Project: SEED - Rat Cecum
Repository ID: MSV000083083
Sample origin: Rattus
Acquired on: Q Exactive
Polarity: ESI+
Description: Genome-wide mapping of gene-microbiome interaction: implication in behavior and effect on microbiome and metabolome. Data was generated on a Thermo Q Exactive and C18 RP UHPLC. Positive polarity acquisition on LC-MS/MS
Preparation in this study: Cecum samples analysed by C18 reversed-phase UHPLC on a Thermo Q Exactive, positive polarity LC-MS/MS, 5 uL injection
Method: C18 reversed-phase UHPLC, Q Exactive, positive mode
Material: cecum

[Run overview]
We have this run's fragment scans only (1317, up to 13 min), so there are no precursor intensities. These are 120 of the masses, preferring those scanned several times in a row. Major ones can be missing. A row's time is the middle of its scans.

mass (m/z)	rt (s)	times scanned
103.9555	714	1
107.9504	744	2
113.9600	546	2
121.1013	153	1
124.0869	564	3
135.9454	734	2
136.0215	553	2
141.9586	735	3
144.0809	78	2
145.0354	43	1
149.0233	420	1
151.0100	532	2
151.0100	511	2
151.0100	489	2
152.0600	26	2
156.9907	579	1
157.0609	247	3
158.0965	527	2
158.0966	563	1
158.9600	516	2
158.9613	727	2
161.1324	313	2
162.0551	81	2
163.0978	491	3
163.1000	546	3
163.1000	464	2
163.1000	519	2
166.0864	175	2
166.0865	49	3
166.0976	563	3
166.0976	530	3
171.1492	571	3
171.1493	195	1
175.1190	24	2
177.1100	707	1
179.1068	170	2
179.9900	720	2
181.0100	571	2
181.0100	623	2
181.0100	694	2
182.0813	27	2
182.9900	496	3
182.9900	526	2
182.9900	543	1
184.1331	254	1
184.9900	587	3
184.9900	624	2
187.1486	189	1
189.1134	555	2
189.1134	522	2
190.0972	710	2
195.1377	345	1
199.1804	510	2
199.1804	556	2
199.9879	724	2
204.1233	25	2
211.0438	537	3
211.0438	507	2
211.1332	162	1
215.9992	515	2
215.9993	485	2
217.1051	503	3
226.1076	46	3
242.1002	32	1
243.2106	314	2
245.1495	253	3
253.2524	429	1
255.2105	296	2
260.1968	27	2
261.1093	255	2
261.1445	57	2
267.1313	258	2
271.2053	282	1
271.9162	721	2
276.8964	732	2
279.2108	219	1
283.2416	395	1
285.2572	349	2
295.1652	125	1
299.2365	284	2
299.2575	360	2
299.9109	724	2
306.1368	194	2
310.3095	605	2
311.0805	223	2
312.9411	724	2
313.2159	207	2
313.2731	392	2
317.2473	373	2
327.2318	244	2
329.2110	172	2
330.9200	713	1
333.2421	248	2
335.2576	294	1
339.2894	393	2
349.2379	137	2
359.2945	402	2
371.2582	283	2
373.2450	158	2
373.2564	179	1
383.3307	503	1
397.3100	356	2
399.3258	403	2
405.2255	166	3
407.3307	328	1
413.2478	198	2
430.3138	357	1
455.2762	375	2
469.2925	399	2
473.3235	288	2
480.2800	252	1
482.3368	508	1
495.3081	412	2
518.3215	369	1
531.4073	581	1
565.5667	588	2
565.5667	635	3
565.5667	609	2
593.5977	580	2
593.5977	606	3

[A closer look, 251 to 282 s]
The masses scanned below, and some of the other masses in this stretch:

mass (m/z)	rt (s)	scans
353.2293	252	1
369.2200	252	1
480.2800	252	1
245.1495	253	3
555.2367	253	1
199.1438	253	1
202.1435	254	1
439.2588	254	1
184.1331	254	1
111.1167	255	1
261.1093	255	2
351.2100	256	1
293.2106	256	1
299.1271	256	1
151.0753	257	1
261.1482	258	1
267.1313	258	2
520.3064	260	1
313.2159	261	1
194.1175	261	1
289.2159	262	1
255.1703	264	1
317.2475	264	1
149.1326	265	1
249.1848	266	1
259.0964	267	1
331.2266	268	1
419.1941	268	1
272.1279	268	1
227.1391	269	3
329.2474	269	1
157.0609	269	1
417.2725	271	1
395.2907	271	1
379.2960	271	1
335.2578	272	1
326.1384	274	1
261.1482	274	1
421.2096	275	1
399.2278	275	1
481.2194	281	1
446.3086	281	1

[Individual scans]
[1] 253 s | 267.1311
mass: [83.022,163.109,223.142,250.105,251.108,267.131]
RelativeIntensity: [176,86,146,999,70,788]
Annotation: C11H20N2NaO4+; most likely C11H20N2O4 as [M+Na]+. No structure assigned.
Possible structures for C11H20N2O4 [M+Na]+ (probability): 2-(carbamoylcarbamoyl)-2-ethyl-3-methylhexanoic acid, CCCC(C)C(CC)(C(=O)O)C(=O)NC(N)=O 0.25; something else 0.75
Fragment ions: 163.109 C9H16NaO+; 223.142 C10H20N2NaO2+ (CO2 lost); 250.105 C11H17NNaO4+ (NH3 lost); 267.131 C11H20N2NaO4+ precursor

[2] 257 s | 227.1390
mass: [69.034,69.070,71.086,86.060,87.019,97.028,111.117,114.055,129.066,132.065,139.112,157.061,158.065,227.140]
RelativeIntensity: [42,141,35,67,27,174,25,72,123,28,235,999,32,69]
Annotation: Likely pentobarbital, CCCC(C)C1(CC)C(=O)NC(=O)NC1=O (C11H18N2O3, [M+H]+). Class: Diazines.
Possible structures for C11H18N2O3 [M+H]+ (probability): pentobarbital, CCCC(C)C1(CC)C(=O)NC(=O)NC1=O 0.83; 5-ethyl-5-pentan-3-yl-1,3-diazinane-2,4,6-trione, CCC(CC)C1(CC)C(=O)NC(=O)NC1=O 0.04; Amobarbital, CCC1(CCC(C)C)C(=O)N=C(O)NC1=O 0.03; something else 0.10
Fragment ions: 69.034 C4H5O+; 69.070 C5H9+; 86.060 C4H8NO+; 97.028 C5H5O2+; 114.055 C5H8NO2+; 129.066 C5H9N2O2+ (C6H10O lost); 139.112 C9H15O+ (C2H4N2O2 lost); 157.061 C6H9N2O3+ from *C1(CC)C(=O)NC(=O)NC1=O; 227.140 C11H19N2O3+ precursor

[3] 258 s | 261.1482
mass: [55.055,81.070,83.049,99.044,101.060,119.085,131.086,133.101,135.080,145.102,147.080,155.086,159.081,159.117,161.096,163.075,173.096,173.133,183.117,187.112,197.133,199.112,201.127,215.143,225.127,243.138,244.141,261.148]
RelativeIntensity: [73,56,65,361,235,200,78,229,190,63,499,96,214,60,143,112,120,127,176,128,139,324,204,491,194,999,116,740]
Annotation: C16H21O3+; most likely C16H20O3 as [M+H]+. No structure assigned.
Possible structures (probability): CC(O)C=CC1C=CC(=O)C1=CCCCCCC(=O)O as [M+H-H2O]+ 0.07; CC=CCC1C=CC(=O)C1=CCC1CCCC(=O)O1 as [M+H]+ 0.05; something else 0.88
Fragment ions: 55.055 C4H7+; 81.070 C6H9+; 83.049 C5H7O+; 99.044 C5H7O2+; 101.060 C5H9O2+; 119.085 C9H11+; 131.086 C10H11+; 133.101 C10H13+; 135.080 C9H11O+; 145.102 C11H13+; 147.080 C10H11O+; 155.086 C12H11+; 159.081 C11H11O+; 159.117 C12H15+; 161.096 C11H13O+; 163.075 C10H11O2+ (C6H10O lost); 173.096 C12H13O+ (C4H8O2 lost); 173.133 C13H17+ (C3H4O3 lost); 183.117 C14H15+ (C2H6O3 lost); 187.112 C13H15O+ (C3H6O2 lost); 197.133 C15H17+ (CH2O2 + H2O lost); 199.112 C14H15O+ (C2H6O2 lost); 201.127 C14H17O+ (C2H4O2 lost); 215.143 C15H19O+ (CH2O2 lost); 225.127 C16H17O+ (2 H2O lost); 243.138 C16H19O2+ (H2O lost); 261.148 C16H21O3+ precursor

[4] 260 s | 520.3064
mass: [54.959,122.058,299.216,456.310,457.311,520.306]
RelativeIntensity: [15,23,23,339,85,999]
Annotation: Ion formula probably C27H47NNaO5S+. A better scan would help confirm this.
Fragment ions: 122.058 C5H9NNaO+; 456.310 C26H43NNaO4+ (CH4OS lost); 520.306 C27H47NNaO5S+ precursor

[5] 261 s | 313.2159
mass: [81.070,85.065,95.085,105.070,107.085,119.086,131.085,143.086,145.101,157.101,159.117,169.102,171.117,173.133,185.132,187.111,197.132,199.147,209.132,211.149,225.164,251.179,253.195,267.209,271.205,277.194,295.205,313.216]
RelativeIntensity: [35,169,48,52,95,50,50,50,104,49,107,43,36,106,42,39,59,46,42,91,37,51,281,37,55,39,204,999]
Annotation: The ion is C21H29O2+.
Possible structures (probability): dydrogesterone, CC(=O)C1CCC2C3C=CC4=CC(=O)CCC4(C)C3CCC12C as [M+H]+ 0.10; 11alpha,12alpha-Epoxy-5beta-pregnane-3,20-dione, CC(=O)C1CCC2C3CCC4CC(=O)CCC4(C)C3C3OC3C12C as [M+H-H2O]+ 0.07; CC(=O)C1CCC2C3=CCC4CC(=O)CCC4(C)C3CC(O)C12C as [M+H-H2O]+ (in silico) 0.03; something else 0.80
Fragment ions: 81.070 C6H9+; 85.065 C5H9O+; 95.085 C7H11+; 105.070 C8H9+; 107.085 C8H11+; 119.086 C9H11+; 131.085 C10H11+; 143.086 C11H11+; 145.101 C11H13+; 157.101 C12H13+; 159.117 C12H15+; 169.102 C13H13+; 171.117 C13H15+; 173.133 C13H17+; 185.132 C14H17+; 187.111 C13H15O+; 197.132 C15H17+; 199.147 C15H19+; 209.132 C16H17+; 211.149 C16H19+; 225.164 C17H21+ (C4H8O2 lost); 251.179 C19H23+ (C2H6O2 lost); 253.195 C19H25+ (C2H4O2 lost); 271.205 C19H27O+ (C2H2O lost); 277.194 C21H25+ (2 H2O lost); 295.205 C21H27O+ (H2O lost); 313.216 C21H29O2+ precursor

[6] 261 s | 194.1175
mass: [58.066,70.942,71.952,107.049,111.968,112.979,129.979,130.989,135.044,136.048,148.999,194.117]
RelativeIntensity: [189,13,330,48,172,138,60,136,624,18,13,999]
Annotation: C11H16NO2+; most likely C11H16NO2 as [M]+. No structure assigned.
Possible structures for C11H16NO2 [M]+ (probability): (4-carboxyphenyl)methyl-trimethylazanium, C[N+](C)(C)Cc1ccc(C(=O)O)cc1 0.48; (3-carboxyphenyl)methyl-trimethylazanium, C[N+](C)(C)Cc1cccc(C(=O)O)c1 0.03; something else 0.49
Fragment ions: 58.066 C3H8N+; 107.049 C7H7O+ (C4H9NO lost); 135.044 C8H7O2+ (C3H9N lost); 194.117 C11H16NO2+ precursor

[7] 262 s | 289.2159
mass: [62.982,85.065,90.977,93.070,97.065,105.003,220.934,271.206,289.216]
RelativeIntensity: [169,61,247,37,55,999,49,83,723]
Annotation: The ion is C19H29O2+. A better scan would help confirm this. Some main peaks are unassigned, so the spectrum may be mixed.

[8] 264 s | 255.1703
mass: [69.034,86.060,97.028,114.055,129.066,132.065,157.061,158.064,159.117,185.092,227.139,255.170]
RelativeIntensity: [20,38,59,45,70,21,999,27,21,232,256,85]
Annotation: C13H23N2O3+; most likely C13H22N2O3 as [M+H]+. No structure assigned. Class: Diazines.
Possible structures for C13H22N2O3 [M+H]+ (probability): 1,5-diethyl-5-pentan-2-yl-1,3-diazinane-2,4,6-trione, CCCC(C)C1(CC)C(=O)NC(=O)N(CC)C1=O 0.13; 5,5-diethyl-1-pentan-3-yl-1,3-diazinane-2,4,6-trione, CCC(CC)N1C(=O)NC(=O)C(CC)(CC)C1=O 0.04; something else 0.83
Fragment ions: 97.028 C5H5O2+; 114.055 C5H8NO2+; 129.066 C5H9N2O2+; 157.061 C6H9N2O3+ (C7H14 lost); 185.092 C8H13N2O3+ (C5H10 lost); 227.139 C11H19N2O3+ (C2H4 lost); 255.170 C13H23N2O3+ precursor

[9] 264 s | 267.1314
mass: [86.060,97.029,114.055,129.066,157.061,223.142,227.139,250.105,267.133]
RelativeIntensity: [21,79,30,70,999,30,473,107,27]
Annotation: C11H20N2NaO4+; most likely C11H20N2O4 as [M+Na]+. No structure assigned. A better scan would help confirm this.
Possible structures for C11H20N2O4 [M+Na]+ (probability): 2-(carbamoylcarbamoyl)-2-ethyl-3-methylhexanoic acid, CCCC(C)C(CC)(C(=O)O)C(=O)NC(N)=O 0.18; something else 0.82
Fragment ions: 97.029 C5H5O2+; 129.066 C5H9N2O2+; 157.061 C6H9N2O3+; 227.139 C11H19N2O3+ (HNaO lost); 250.105 C11H17NNaO4+ (NH3 lost); 267.133 C11H20N2NaO4+ precursor

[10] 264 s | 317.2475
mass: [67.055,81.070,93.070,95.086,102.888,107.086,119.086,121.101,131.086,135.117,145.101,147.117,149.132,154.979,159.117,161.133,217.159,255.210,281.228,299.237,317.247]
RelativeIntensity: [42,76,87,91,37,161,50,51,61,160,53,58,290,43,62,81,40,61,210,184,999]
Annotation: The ion is C21H33O2+. Class: Steroids and steroid derivatives.
Possible structures for C21H32O2 [M+H]+ (probability): CC(=O)C1=CCC2C3CCC4CC(O)CCC4(C)C3CCC12C 0.23; CC(=O)C1CC(=O)C2C3CCC4CCCCC4(C)C3CCC12C 0.03; something else 0.74
Fragment ions: 67.055 C5H7+; 81.070 C6H9+; 93.070 C7H9+; 95.086 C7H11+; 107.086 C8H11+; 119.086 C9H11+; 121.101 C9H13+; 131.086 C10H11+; 135.117 C10H15+; 145.101 C11H13+; 147.117 C11H15+; 149.132 C11H17+; 159.117 C12H15+; 161.133 C12H17+; 217.159 C15H21O+; 255.210 C19H27+ (C2H6O2 lost); 299.237 C21H31O+ (H2O lost); 317.247 C21H33O2+ precursor

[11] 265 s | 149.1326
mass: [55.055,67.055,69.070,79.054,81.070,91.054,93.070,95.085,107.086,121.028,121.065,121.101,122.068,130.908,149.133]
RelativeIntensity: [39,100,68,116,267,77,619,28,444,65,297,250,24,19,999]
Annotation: The ion is C11H17+.
Fragment ions: 55.055 C4H7+ (C7H10 lost); 67.055 C5H7+ (C6H10 lost); 69.070 C5H9+ (C6H8 lost); 79.054 C6H7+ (C5H10 lost); 81.070 C6H9+ (C5H8 lost); 91.054 C7H7+ (C4H10 lost); 93.070 C7H9+ (C4H8 lost); 95.085 C7H11+ (C4H6 lost); 107.086 C8H11+ (C3H6 lost); 121.101 C9H13+ (C2H4 lost); 149.133 C11H17+ precursor

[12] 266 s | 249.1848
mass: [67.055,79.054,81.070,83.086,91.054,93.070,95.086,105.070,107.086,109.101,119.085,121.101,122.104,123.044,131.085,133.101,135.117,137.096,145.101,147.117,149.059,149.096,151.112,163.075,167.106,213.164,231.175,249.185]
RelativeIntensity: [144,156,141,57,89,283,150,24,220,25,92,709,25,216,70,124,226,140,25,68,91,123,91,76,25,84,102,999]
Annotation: The ion is C16H25O2+.
Fragment ions: 67.055 C5H7+; 79.054 C6H7+; 81.070 C6H9+; 83.086 C6H11+; 91.054 C7H7+; 93.070 C7H9+; 95.086 C7H11+; 107.086 C8H11+; 119.085 C9H11+; 121.101 C9H13+; 123.044 C7H7O2+; 131.085 C10H11+; 133.101 C10H13+; 135.117 C10H15+; 137.096 C9H13O+; 147.117 C11H15+; 149.059 C9H9O2+; 149.096 C10H13O+; 151.112 C10H15O+ (C6H10O lost); 163.075 C10H11O2+ (C6H14 lost); 213.164 C16H21+ (2 H2O lost); 231.175 C16H23O+ (H2O lost); 249.185 C16H25O2+ precursor

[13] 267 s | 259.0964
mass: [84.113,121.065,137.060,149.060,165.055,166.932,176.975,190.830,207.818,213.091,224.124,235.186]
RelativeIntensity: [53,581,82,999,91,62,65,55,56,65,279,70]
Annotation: O-Desmethylangolensin, CC(C(=O)c1ccc(O)cc1O)c1ccc(O)cc1; C15H14O4, [M+H]+. No standard was run. Class: Stilbenes.
Possible structures for C15H14O4 [M+H]+ (probability): O-Desmethylangolensin, CC(C(=O)c1ccc(O)cc1O)c1ccc(O)cc1 0.93; something else 0.07
Fragment ions: 121.065 C8H9O+ from *C(C)c1ccc(O)cc1; 137.060 C8H9O2+; 149.060 C9H9O2+ from *C(=O)C(C)c1ccc(O)cc1; 165.055 C9H9O3+ from *C(C)C(=O)c1ccc(O)cc1O; 213.091 C14H13O2+ (CH2O2 lost)

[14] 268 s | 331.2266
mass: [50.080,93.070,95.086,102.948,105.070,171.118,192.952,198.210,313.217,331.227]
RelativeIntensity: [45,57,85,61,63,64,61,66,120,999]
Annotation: The ion is C21H31O3+.
Possible structures for C21H30O3 [M+H]+ (probability): 7-Ketopregnenolone, CC(=O)C1CCC2C3C(=O)C=C4CC(O)CCC4(C)C3CCC12C 0.15; CC(=O)C1CCC2C3CC=C4CC(O)CCC45OC(C)(CC12C)C35 0.13; CC(=O)C1CCC2C3CCC4(O)CC=CCC4(C)C3C(=O)CC12C 0.11; 3alpha-hydroxy-7-ene-6,20-dione, CC(=O)C1CCC2C3=CC(=O)C4CC(O)CCC4(C)C3CCC12C 0.11; something else 0.50
Fragment ions: 93.070 C7H9+; 95.086 C7H11+; 105.070 C8H9+; 171.118 C13H15+; 313.217 C21H29O2+ (H2O lost); 331.227 C21H31O3+ precursor

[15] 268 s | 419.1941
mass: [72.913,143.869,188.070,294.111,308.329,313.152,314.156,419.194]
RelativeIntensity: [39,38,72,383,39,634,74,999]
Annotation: Ion formula probably C23H28N2NaO4+.
Fragment ions: 294.111 C16H17NNaO3+; 313.152 C16H22N2NaO3+; 419.194 C23H28N2NaO4+ precursor

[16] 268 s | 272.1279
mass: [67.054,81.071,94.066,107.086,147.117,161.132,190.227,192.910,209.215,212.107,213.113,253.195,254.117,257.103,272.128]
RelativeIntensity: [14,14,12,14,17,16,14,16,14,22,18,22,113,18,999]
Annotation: The ion is C16H18NO3+.
Fragment ions: 67.054 C5H7+; 81.071 C6H9+; 94.066 C6H8N+; 107.086 C8H11+; 147.117 C11H15+; 212.107 C14H14NO+ (C2H4O2 lost); 254.117 C16H16NO2+ (H2O lost); 272.128 C16H18NO3+ precursor

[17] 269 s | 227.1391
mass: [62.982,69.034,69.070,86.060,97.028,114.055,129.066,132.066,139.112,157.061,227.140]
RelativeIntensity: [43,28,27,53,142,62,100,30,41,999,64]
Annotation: Likely pentobarbital, CCCC(C)C1(CC)C(=O)NC(=O)NC1=O (C11H18N2O3, [M+H]+). Class: Diazines.
Possible structures for C11H18N2O3 [M+H]+ (probability): pentobarbital, CCCC(C)C1(CC)C(=O)NC(=O)NC1=O 0.83; 5-ethyl-5-pentan-3-yl-1,3-diazinane-2,4,6-trione, CCC(CC)C1(CC)C(=O)NC(=O)NC1=O 0.04; Amobarbital, CCC1(CCC(C)C)C(=O)N=C(O)NC1=O 0.03; something else 0.10
Fragment ions: 86.060 C4H8NO+; 97.028 C5H5O2+; 114.055 C5H8NO2+; 129.066 C5H9N2O2+ (C6H10O lost); 139.112 C9H15O+ (C2H4N2O2 lost); 157.061 C6H9N2O3+ from *C1(CC)C(=O)NC(=O)NC1=O; 227.140 C11H19N2O3+ precursor

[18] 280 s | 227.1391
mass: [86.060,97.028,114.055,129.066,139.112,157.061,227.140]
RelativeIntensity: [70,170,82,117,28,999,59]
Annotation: Likely pentobarbital, CCCC(C)C1(CC)C(=O)NC(=O)NC1=O (C11H18N2O3, [M+H]+). Class: Diazines.
Possible structures for C11H18N2O3 [M+H]+ (probability): pentobarbital, CCCC(C)C1(CC)C(=O)NC(=O)NC1=O 0.82; 5-ethyl-5-pentan-3-yl-1,3-diazinane-2,4,6-trione, CCC(CC)C1(CC)C(=O)NC(=O)NC1=O 0.04; Amobarbital, CCC1(CCC(C)C)C(=O)N=C(O)NC1=O 0.03; something else 0.11
Fragment ions: 86.060 C4H8NO+; 97.028 C5H5O2+; 114.055 C5H8NO2+; 129.066 C5H9N2O2+ (C6H10O lost); 157.061 C6H9N2O3+ from *C1(CC)C(=O)NC(=O)NC1=O; 227.140 C11H19N2O3+ precursor

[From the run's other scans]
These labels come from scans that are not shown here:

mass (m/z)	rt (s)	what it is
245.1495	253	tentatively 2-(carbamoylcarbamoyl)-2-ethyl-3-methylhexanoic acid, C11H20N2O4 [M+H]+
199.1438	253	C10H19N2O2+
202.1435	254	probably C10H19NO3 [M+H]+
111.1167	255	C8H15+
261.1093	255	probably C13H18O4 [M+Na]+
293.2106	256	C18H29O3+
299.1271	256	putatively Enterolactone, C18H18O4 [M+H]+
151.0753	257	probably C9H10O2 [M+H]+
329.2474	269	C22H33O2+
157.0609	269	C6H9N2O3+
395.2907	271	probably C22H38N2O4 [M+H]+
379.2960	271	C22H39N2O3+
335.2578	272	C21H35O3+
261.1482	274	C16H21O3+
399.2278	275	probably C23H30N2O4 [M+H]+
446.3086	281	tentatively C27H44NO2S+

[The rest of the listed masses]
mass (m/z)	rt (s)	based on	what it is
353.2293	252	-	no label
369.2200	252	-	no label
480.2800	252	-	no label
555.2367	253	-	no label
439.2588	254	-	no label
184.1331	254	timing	probably [M+H-H2O]+ of the molecule that gives 202.1435 (C10H19NO3)
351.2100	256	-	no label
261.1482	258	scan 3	probably C16H20O3 [M+H]+
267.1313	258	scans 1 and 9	probably C11H20N2O4 [M+Na]+
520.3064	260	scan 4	tentatively C27H47NNaO5S+
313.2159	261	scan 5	C21H29O2+
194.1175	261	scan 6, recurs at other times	probably C11H16NO2 [M]+ (perhaps background, or a peak's tail)
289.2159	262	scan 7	probably C19H29O2+ (the spectrum may be mixed)
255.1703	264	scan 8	probably C13H22N2O3 [M+H]+
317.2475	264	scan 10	C21H33O2+
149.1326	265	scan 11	C11H17+
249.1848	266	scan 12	C16H25O2+
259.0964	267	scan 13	O-Desmethylangolensin, C15H14O4 [M+H]+
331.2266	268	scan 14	C21H31O3+
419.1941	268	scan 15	tentatively C23H28N2NaO4+
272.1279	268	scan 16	C16H18NO3+
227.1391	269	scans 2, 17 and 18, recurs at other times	likely pentobarbital, C11H18N2O3 [M+H]+ (perhaps background, or a peak's tail)
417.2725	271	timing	probably [M+Na]+ of the molecule that gives 395.2907 (C22H38N2O4)
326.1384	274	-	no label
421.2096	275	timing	probably [M+Na]+ of the molecule that gives 399.2278 (C23H30N2O4)
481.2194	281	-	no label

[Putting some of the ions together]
- At 254 s, 2 masses probably come from one molecule, C10H19NO3: 202.1435 [M+H]+ and 184.1331 [M+H-H2O]+.
- At 271 s, 2 masses probably come from one molecule, C22H38N2O4: 395.2907 [M+H]+ and 417.2725 [M+Na]+.
- At 275 s, 2 masses probably come from one molecule, C23H30N2O4: 399.2278 [M+H]+ and 421.2096 [M+Na]+.